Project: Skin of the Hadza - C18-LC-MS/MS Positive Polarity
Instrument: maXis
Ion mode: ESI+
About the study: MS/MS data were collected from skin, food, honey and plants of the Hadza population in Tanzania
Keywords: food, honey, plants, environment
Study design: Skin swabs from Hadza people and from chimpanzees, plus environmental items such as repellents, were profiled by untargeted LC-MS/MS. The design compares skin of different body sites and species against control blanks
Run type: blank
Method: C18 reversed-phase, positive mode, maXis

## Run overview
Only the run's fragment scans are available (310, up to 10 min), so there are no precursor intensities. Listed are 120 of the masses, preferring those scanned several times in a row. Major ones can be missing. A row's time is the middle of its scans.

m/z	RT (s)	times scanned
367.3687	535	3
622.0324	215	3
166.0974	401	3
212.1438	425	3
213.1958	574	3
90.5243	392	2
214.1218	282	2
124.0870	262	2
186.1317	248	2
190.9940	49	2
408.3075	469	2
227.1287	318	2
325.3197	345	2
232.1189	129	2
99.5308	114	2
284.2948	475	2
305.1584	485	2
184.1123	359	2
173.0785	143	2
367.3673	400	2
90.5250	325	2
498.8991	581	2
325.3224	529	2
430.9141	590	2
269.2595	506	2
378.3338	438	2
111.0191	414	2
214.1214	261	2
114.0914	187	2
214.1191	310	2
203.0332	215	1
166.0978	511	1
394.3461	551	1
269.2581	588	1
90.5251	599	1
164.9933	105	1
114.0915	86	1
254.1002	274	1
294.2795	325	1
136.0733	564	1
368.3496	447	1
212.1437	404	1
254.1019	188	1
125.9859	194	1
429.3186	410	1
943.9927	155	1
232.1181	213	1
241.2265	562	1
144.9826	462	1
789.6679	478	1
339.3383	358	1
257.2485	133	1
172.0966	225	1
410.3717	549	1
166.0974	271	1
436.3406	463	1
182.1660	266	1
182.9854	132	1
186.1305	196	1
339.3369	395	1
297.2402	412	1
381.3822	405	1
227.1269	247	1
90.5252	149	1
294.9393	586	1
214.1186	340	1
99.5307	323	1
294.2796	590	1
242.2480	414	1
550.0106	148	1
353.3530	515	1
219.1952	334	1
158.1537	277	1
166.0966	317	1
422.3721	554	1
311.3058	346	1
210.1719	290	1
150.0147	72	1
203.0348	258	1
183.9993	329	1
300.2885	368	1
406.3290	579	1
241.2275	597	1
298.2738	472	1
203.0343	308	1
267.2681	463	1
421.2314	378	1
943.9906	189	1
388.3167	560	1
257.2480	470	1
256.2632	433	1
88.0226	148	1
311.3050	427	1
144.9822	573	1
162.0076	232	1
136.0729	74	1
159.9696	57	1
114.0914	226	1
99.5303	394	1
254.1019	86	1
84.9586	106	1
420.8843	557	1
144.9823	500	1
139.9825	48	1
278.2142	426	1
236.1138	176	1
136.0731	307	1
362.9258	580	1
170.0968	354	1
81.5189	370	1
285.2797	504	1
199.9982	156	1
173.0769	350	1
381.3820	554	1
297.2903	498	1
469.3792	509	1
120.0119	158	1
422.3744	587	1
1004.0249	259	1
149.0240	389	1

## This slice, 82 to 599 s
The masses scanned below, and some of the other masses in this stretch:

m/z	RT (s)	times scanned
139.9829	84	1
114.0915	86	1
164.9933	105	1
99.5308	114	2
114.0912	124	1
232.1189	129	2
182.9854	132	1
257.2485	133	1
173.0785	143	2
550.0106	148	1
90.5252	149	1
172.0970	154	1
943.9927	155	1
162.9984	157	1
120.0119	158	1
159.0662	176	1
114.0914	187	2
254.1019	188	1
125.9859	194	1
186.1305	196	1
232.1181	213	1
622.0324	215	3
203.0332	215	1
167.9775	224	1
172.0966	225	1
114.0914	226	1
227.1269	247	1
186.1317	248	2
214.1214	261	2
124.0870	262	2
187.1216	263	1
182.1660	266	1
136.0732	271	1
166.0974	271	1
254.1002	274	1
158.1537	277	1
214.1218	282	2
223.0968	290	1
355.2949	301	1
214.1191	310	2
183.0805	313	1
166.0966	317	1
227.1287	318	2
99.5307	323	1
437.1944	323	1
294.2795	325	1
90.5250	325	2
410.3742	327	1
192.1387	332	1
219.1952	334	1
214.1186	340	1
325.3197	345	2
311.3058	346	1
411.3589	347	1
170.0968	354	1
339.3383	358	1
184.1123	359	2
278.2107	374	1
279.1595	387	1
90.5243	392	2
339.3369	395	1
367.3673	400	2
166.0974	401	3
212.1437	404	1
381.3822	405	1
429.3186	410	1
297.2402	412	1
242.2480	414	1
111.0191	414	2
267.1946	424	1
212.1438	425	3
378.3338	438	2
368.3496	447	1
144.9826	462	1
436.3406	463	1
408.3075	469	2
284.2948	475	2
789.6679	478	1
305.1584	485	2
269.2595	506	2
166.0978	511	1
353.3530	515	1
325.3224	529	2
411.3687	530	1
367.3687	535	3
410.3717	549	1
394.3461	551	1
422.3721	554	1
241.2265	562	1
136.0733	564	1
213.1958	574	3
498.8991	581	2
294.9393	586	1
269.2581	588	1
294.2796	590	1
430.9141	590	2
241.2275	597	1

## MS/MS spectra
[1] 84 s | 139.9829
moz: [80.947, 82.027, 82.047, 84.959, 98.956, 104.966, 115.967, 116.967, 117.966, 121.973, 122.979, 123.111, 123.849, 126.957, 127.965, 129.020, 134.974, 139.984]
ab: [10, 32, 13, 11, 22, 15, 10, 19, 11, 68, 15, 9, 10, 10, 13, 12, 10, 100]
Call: Precursor loses H2O to 121.973.

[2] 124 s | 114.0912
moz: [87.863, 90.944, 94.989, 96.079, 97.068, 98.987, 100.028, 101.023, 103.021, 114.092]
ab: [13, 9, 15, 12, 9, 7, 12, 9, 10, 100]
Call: Tentative composition C6H12NO+.

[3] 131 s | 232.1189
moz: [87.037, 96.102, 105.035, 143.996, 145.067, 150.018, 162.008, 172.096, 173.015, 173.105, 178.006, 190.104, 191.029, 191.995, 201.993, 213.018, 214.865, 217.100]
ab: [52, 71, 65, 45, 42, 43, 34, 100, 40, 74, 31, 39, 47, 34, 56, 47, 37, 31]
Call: Tentative composition C10H18NO5+. This scan alone may not settle the call. Some main peaks are unassigned, so the spectrum may be mixed.

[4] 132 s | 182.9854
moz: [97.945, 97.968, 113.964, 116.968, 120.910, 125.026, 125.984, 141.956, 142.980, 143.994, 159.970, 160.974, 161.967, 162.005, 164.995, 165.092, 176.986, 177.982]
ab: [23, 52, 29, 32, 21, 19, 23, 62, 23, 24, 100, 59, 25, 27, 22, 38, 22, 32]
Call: Reads as inorganic or metal-containing ion. This scan alone may not settle the call.

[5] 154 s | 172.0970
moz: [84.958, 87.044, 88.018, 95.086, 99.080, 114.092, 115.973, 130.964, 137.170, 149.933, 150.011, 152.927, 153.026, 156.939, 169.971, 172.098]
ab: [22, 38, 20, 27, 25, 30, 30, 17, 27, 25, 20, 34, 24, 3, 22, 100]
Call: Likely formula C8H13NO3 ([M+H]+, ion C8H14NO3+).

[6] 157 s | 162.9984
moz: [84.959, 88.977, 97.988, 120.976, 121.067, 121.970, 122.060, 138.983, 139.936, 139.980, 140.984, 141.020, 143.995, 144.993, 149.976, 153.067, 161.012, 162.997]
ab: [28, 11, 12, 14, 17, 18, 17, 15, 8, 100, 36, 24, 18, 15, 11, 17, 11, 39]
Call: Reads as inorganic or metal-containing ion. This scan alone may not settle the call.

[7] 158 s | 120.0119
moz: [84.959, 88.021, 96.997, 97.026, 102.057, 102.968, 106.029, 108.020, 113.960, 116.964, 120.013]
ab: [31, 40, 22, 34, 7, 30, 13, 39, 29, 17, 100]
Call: Tentative composition C3H6NO2S+. Some main peaks are unassigned, so the spectrum may be mixed.

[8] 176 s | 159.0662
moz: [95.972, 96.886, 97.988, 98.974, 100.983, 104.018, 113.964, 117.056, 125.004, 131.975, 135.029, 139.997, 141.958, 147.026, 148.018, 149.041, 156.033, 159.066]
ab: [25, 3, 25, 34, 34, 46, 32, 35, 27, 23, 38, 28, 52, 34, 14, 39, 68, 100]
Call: Tentative composition C7H11O4+. This scan alone may not settle the call. Some main peaks are unassigned, so the spectrum may be mixed.

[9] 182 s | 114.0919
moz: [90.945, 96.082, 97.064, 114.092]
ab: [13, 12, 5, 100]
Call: Likely formula C6H11NO ([M+H]+, ion C6H12NO+).
Peak formulas, by exact mass: 114.092 = precursor | 97.064 = C6H9O+ loss of NH3 | 96.082 = C6H10N+ loss of H2O

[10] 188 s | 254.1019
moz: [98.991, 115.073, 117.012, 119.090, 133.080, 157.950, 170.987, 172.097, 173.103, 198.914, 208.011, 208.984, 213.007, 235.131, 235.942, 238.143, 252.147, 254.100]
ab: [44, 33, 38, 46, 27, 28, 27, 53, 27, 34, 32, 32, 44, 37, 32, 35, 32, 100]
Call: Tentative composition C10H17NNaO5+. Another ion of the same compound would help confirm this. Some main peaks are unassigned, so the spectrum may be mixed.

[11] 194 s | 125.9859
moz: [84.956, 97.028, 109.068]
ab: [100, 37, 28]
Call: Reads as calcium adduct ion (CaC3H4NO2+). This scan alone may not settle the call.

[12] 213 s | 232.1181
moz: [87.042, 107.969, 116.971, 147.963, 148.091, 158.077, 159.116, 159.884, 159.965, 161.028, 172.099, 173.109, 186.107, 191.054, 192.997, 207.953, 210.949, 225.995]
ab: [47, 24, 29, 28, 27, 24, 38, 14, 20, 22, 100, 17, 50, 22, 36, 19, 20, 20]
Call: Tentative composition C10H18NO5+. This scan alone may not settle the call. Some main peaks are unassigned, so the spectrum may be mixed.

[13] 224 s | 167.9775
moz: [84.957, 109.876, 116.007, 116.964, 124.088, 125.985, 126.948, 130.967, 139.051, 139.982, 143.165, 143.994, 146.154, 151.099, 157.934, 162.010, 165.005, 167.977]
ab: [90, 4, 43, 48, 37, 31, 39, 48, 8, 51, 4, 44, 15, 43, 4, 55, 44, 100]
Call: Precursor loses CO to 139.982.

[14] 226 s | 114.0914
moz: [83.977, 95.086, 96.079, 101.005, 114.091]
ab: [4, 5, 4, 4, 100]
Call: Composition C6H12NO+; not identified further.

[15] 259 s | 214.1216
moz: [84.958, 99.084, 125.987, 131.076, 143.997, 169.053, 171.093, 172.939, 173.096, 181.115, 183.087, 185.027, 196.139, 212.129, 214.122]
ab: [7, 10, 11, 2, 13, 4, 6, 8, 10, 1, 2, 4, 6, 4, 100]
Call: Composition C12H17NNaO+; not identified further. Another ion of the same compound would help confirm this.

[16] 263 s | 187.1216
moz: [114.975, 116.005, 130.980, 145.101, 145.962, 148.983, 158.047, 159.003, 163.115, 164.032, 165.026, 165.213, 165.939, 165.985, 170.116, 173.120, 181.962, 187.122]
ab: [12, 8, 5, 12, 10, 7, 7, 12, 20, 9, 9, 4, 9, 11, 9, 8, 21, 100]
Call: Tentative composition C10H16N2Na+. Another ion of the same compound would help confirm this.

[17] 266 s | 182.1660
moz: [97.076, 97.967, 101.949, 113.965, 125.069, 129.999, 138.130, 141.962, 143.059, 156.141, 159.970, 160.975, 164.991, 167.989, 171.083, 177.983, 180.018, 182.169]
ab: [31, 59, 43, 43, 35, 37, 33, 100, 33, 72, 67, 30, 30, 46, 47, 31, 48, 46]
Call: Tentative composition C10H20N3+. This scan alone may not settle the call. Some main peaks are unassigned, so the spectrum may be mixed.

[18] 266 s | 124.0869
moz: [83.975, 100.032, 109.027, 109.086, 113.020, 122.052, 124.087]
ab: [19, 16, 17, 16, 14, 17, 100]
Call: Tentative composition C6H10N3+. This scan alone may not settle the call.

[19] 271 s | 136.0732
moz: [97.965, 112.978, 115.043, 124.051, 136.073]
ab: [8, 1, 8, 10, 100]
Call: Tentative composition C6H11NNaO+. This scan alone may not settle the call.

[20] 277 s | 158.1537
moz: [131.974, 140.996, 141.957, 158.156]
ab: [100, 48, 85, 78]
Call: Tentative composition C9H20NO+. This scan alone may not settle the call.

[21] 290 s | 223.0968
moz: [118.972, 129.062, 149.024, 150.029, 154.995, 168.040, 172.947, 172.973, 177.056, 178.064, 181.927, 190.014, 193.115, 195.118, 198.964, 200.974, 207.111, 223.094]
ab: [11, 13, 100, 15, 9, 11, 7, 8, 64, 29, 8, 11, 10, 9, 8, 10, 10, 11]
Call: Likely formula C12H14O4 ([M+H]+, ion C12H15O4+).
Candidates for C12H14O4 [M+H]+, with the chance of each: Diethyl phthalate, CCOC(=O)c1ccccc1C(=O)OCC, p=39% | none of these, p=61%
Peak formulas, by exact mass: 177.056 = C10H9O3+ loss of C2H6O | 149.024 = C8H5O3+ loss of C4H10O

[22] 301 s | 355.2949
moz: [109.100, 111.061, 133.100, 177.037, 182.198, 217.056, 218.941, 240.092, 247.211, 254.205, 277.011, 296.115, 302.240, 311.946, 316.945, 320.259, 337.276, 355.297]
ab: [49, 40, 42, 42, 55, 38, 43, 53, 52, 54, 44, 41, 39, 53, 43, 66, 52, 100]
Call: Tentative composition C20H39N2O3+. This scan alone may not settle the call. Some main peaks are unassigned, so the spectrum may be mixed.

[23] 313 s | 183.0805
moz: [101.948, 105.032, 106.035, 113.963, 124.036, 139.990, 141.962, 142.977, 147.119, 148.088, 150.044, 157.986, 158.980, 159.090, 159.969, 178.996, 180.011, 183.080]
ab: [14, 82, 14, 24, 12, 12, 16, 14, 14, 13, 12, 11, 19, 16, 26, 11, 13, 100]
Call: Tentative composition C13H11O+. This scan alone may not settle the call. Some main peaks are unassigned, so the spectrum may be mixed.

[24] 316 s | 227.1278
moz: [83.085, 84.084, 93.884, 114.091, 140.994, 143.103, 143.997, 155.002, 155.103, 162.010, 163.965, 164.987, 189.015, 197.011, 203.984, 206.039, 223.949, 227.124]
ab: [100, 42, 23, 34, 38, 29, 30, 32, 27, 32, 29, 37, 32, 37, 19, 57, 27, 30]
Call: Tentative composition C12H19O4+. Another ion of the same compound would help confirm this. Some main peaks are unassigned, so the spectrum may be mixed.

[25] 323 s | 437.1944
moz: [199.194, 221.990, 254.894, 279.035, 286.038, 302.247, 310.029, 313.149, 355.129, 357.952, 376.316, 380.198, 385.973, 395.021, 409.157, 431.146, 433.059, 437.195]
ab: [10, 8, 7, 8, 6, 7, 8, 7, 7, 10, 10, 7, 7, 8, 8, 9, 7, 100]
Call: Tentative composition C24H30NaO6+. Another ion of the same compound would help confirm this.

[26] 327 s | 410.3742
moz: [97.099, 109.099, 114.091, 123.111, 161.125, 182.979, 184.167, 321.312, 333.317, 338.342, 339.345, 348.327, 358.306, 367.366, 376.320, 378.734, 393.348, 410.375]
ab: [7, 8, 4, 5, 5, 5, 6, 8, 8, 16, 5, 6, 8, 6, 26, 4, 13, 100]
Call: Precursor loses NH3 to 393.348. Tentative formulas, best first: C24H48N3O2+ 0.61. Top candidate: [M+H]+ of C24H47N3O2. Under C24H48N3O2+: fragments: 393.348 C24H45N2O2+, 348.327 C23H42NO+, 338.342 C22H44NO+, 333.317 C23H41O+, 114.091 C6H12NO+.

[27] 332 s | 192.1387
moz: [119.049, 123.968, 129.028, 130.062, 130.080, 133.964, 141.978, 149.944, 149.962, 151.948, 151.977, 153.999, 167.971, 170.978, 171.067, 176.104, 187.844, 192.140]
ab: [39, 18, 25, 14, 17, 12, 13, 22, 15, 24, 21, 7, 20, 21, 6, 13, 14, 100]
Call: Tentative composition C12H18NO+. Some main peaks are unassigned, so the spectrum may be mixed.

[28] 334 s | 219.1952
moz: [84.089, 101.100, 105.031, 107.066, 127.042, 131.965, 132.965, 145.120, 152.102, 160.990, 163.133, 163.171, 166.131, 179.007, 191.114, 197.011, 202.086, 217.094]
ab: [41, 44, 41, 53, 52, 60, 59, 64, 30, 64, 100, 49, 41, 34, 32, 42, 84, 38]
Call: Precursor loses C4H8 to 163.133. Small ions: 163.133 C8H19O3+.

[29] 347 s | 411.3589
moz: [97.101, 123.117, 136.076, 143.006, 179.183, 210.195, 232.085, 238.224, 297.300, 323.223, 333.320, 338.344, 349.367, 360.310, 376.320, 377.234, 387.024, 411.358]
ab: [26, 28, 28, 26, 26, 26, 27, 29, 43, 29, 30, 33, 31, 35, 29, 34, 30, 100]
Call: Precursor loses H2O + NH3 to 376.320. Small ions: 123.117 C9H15+, 97.101 C7H13+.

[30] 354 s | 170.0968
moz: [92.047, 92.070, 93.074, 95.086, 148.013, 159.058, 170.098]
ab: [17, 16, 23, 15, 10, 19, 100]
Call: Tentative composition C12H12N+.

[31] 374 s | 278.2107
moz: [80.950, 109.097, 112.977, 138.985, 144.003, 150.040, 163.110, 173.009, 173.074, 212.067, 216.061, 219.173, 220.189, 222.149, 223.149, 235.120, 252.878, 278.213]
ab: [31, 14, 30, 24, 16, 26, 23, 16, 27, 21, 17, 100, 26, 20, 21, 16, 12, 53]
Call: Tentative composition C17H28NO2+. This scan alone may not settle the call. Some main peaks are unassigned, so the spectrum may be mixed.

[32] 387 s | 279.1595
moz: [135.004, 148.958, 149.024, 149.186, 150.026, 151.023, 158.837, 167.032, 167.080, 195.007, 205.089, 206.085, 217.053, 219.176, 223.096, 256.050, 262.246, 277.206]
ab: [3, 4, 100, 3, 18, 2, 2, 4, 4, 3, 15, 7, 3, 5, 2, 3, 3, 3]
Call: Tentatively Dibutyl phthalate, CCCCOC(=O)c1ccccc1C(=O)OCCCC or a related isomer (C16H22O4, [M+H]+). Class: Benzene and substituted derivatives. This scan alone may not settle the call.
Candidates for C16H22O4 [M+H]+, with the chance of each: Dibutyl phthalate, CCCCOC(=O)c1ccccc1C(=O)OCCCC, p=19% | Diisobutyl phthalate, CC(C)COC(=O)c1ccccc1C(=O)OCC(C)C, p=3% | none of these, p=78%
Peak formulas, by exact mass: 149.024 = C8H5O3+ loss of C8H18O

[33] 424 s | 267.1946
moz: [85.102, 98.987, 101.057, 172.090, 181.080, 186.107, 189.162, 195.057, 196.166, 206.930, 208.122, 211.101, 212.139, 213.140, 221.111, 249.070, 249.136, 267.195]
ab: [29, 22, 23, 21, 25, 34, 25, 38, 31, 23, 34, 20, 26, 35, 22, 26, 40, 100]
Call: Tentative composition C16H27O3+. The call may need more than this one scan. Some main peaks are unassigned, so the spectrum may be mixed.

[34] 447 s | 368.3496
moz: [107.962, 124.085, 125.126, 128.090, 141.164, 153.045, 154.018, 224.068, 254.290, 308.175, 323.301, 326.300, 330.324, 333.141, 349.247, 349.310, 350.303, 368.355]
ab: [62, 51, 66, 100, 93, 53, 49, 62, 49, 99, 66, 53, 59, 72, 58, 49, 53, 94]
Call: Small ions: 141.164 C10H21+.

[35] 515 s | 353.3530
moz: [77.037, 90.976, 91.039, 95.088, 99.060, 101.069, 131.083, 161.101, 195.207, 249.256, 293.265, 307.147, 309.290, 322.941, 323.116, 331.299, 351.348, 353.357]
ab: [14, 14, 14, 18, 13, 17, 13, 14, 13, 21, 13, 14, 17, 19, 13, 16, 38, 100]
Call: Small ions: 91.039 C3H7O3+.

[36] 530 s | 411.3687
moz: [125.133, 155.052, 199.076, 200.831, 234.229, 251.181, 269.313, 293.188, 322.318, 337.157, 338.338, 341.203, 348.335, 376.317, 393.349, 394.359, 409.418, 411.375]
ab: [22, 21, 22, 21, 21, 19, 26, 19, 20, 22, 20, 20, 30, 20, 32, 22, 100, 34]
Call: Small ions: 125.133 C9H17+.

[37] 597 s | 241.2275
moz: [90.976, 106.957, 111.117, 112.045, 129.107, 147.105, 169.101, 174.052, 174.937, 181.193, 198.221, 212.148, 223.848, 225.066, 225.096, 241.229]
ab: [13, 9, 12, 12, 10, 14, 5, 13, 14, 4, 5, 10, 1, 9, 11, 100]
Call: Precursor loses HNCO to 198.221. Small ions: 111.117 C8H15+.

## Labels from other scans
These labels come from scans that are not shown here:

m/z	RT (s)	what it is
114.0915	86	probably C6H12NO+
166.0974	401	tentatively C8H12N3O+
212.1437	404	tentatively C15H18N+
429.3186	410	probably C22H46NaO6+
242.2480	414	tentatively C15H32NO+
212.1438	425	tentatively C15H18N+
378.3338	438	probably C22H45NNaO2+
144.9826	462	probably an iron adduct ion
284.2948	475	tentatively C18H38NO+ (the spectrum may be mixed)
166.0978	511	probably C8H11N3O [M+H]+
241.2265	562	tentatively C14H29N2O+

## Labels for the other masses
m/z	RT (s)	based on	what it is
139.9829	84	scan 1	unknown
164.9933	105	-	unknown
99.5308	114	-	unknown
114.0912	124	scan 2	tentatively C6H12NO+
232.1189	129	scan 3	tentatively C10H18NO5+ (the spectrum may be mixed)
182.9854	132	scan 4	probably an inorganic or metal-containing ion
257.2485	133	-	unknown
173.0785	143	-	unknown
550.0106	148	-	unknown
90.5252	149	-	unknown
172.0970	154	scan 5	probably C8H13NO3 [M+H]+
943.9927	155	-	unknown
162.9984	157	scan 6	probably an inorganic or metal-containing ion
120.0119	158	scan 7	tentatively C3H6NO2S+ (the spectrum may be mixed)
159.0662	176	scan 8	tentatively C7H11O4+ (the spectrum may be mixed)
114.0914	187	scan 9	probably C6H11NO [M+H]+
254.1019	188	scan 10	tentatively C10H17NNaO5+ (the spectrum may be mixed)
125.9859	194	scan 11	probably a calcium adduct ion
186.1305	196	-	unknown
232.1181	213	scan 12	tentatively C10H18NO5+ (the spectrum may be mixed)
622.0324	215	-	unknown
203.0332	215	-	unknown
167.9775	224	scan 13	unknown
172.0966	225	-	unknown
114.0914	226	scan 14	probably C6H12NO+
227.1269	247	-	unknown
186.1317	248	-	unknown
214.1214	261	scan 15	probably C12H17NNaO+
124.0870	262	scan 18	tentatively C6H10N3+
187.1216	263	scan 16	tentatively C10H16N2Na+
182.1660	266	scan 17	tentatively C10H20N3+ (the spectrum may be mixed)
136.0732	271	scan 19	tentatively C6H11NNaO+
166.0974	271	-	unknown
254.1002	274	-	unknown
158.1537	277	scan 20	tentatively C9H20NO+
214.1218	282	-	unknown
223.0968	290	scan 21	probably C12H14O4 [M+H]+
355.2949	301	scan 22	tentatively C20H39N2O3+ (the spectrum may be mixed)
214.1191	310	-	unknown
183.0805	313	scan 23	tentatively C13H11O+ (the spectrum may be mixed)
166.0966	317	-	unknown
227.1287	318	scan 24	tentatively C12H19O4+ (the spectrum may be mixed)
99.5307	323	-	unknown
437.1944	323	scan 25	tentatively C24H30NaO6+
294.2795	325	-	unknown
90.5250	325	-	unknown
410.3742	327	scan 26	unknown
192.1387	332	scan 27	tentatively C12H18NO+ (the spectrum may be mixed)
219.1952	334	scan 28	unknown
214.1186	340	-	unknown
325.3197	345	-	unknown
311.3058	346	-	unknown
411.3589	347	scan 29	unknown
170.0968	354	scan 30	tentatively C12H12N+
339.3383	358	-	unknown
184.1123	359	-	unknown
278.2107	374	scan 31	tentatively C17H28NO2+ (the spectrum may be mixed)
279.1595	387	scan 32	tentatively Dibutyl phthalate or an isomer, C16H22O4 [M+H]+, usually a lab contaminant
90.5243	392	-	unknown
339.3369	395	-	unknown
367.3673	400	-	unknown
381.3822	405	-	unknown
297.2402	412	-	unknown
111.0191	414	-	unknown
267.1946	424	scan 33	tentatively C16H27O3+ (the spectrum may be mixed)
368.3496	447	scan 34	unknown
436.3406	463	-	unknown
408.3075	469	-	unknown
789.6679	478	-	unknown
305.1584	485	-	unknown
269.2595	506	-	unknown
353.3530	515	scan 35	unknown
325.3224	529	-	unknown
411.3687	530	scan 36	unknown
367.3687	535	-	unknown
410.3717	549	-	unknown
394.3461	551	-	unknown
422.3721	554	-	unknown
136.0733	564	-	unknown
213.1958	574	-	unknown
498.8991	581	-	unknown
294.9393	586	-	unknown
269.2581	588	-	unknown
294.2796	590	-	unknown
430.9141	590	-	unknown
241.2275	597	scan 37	unknown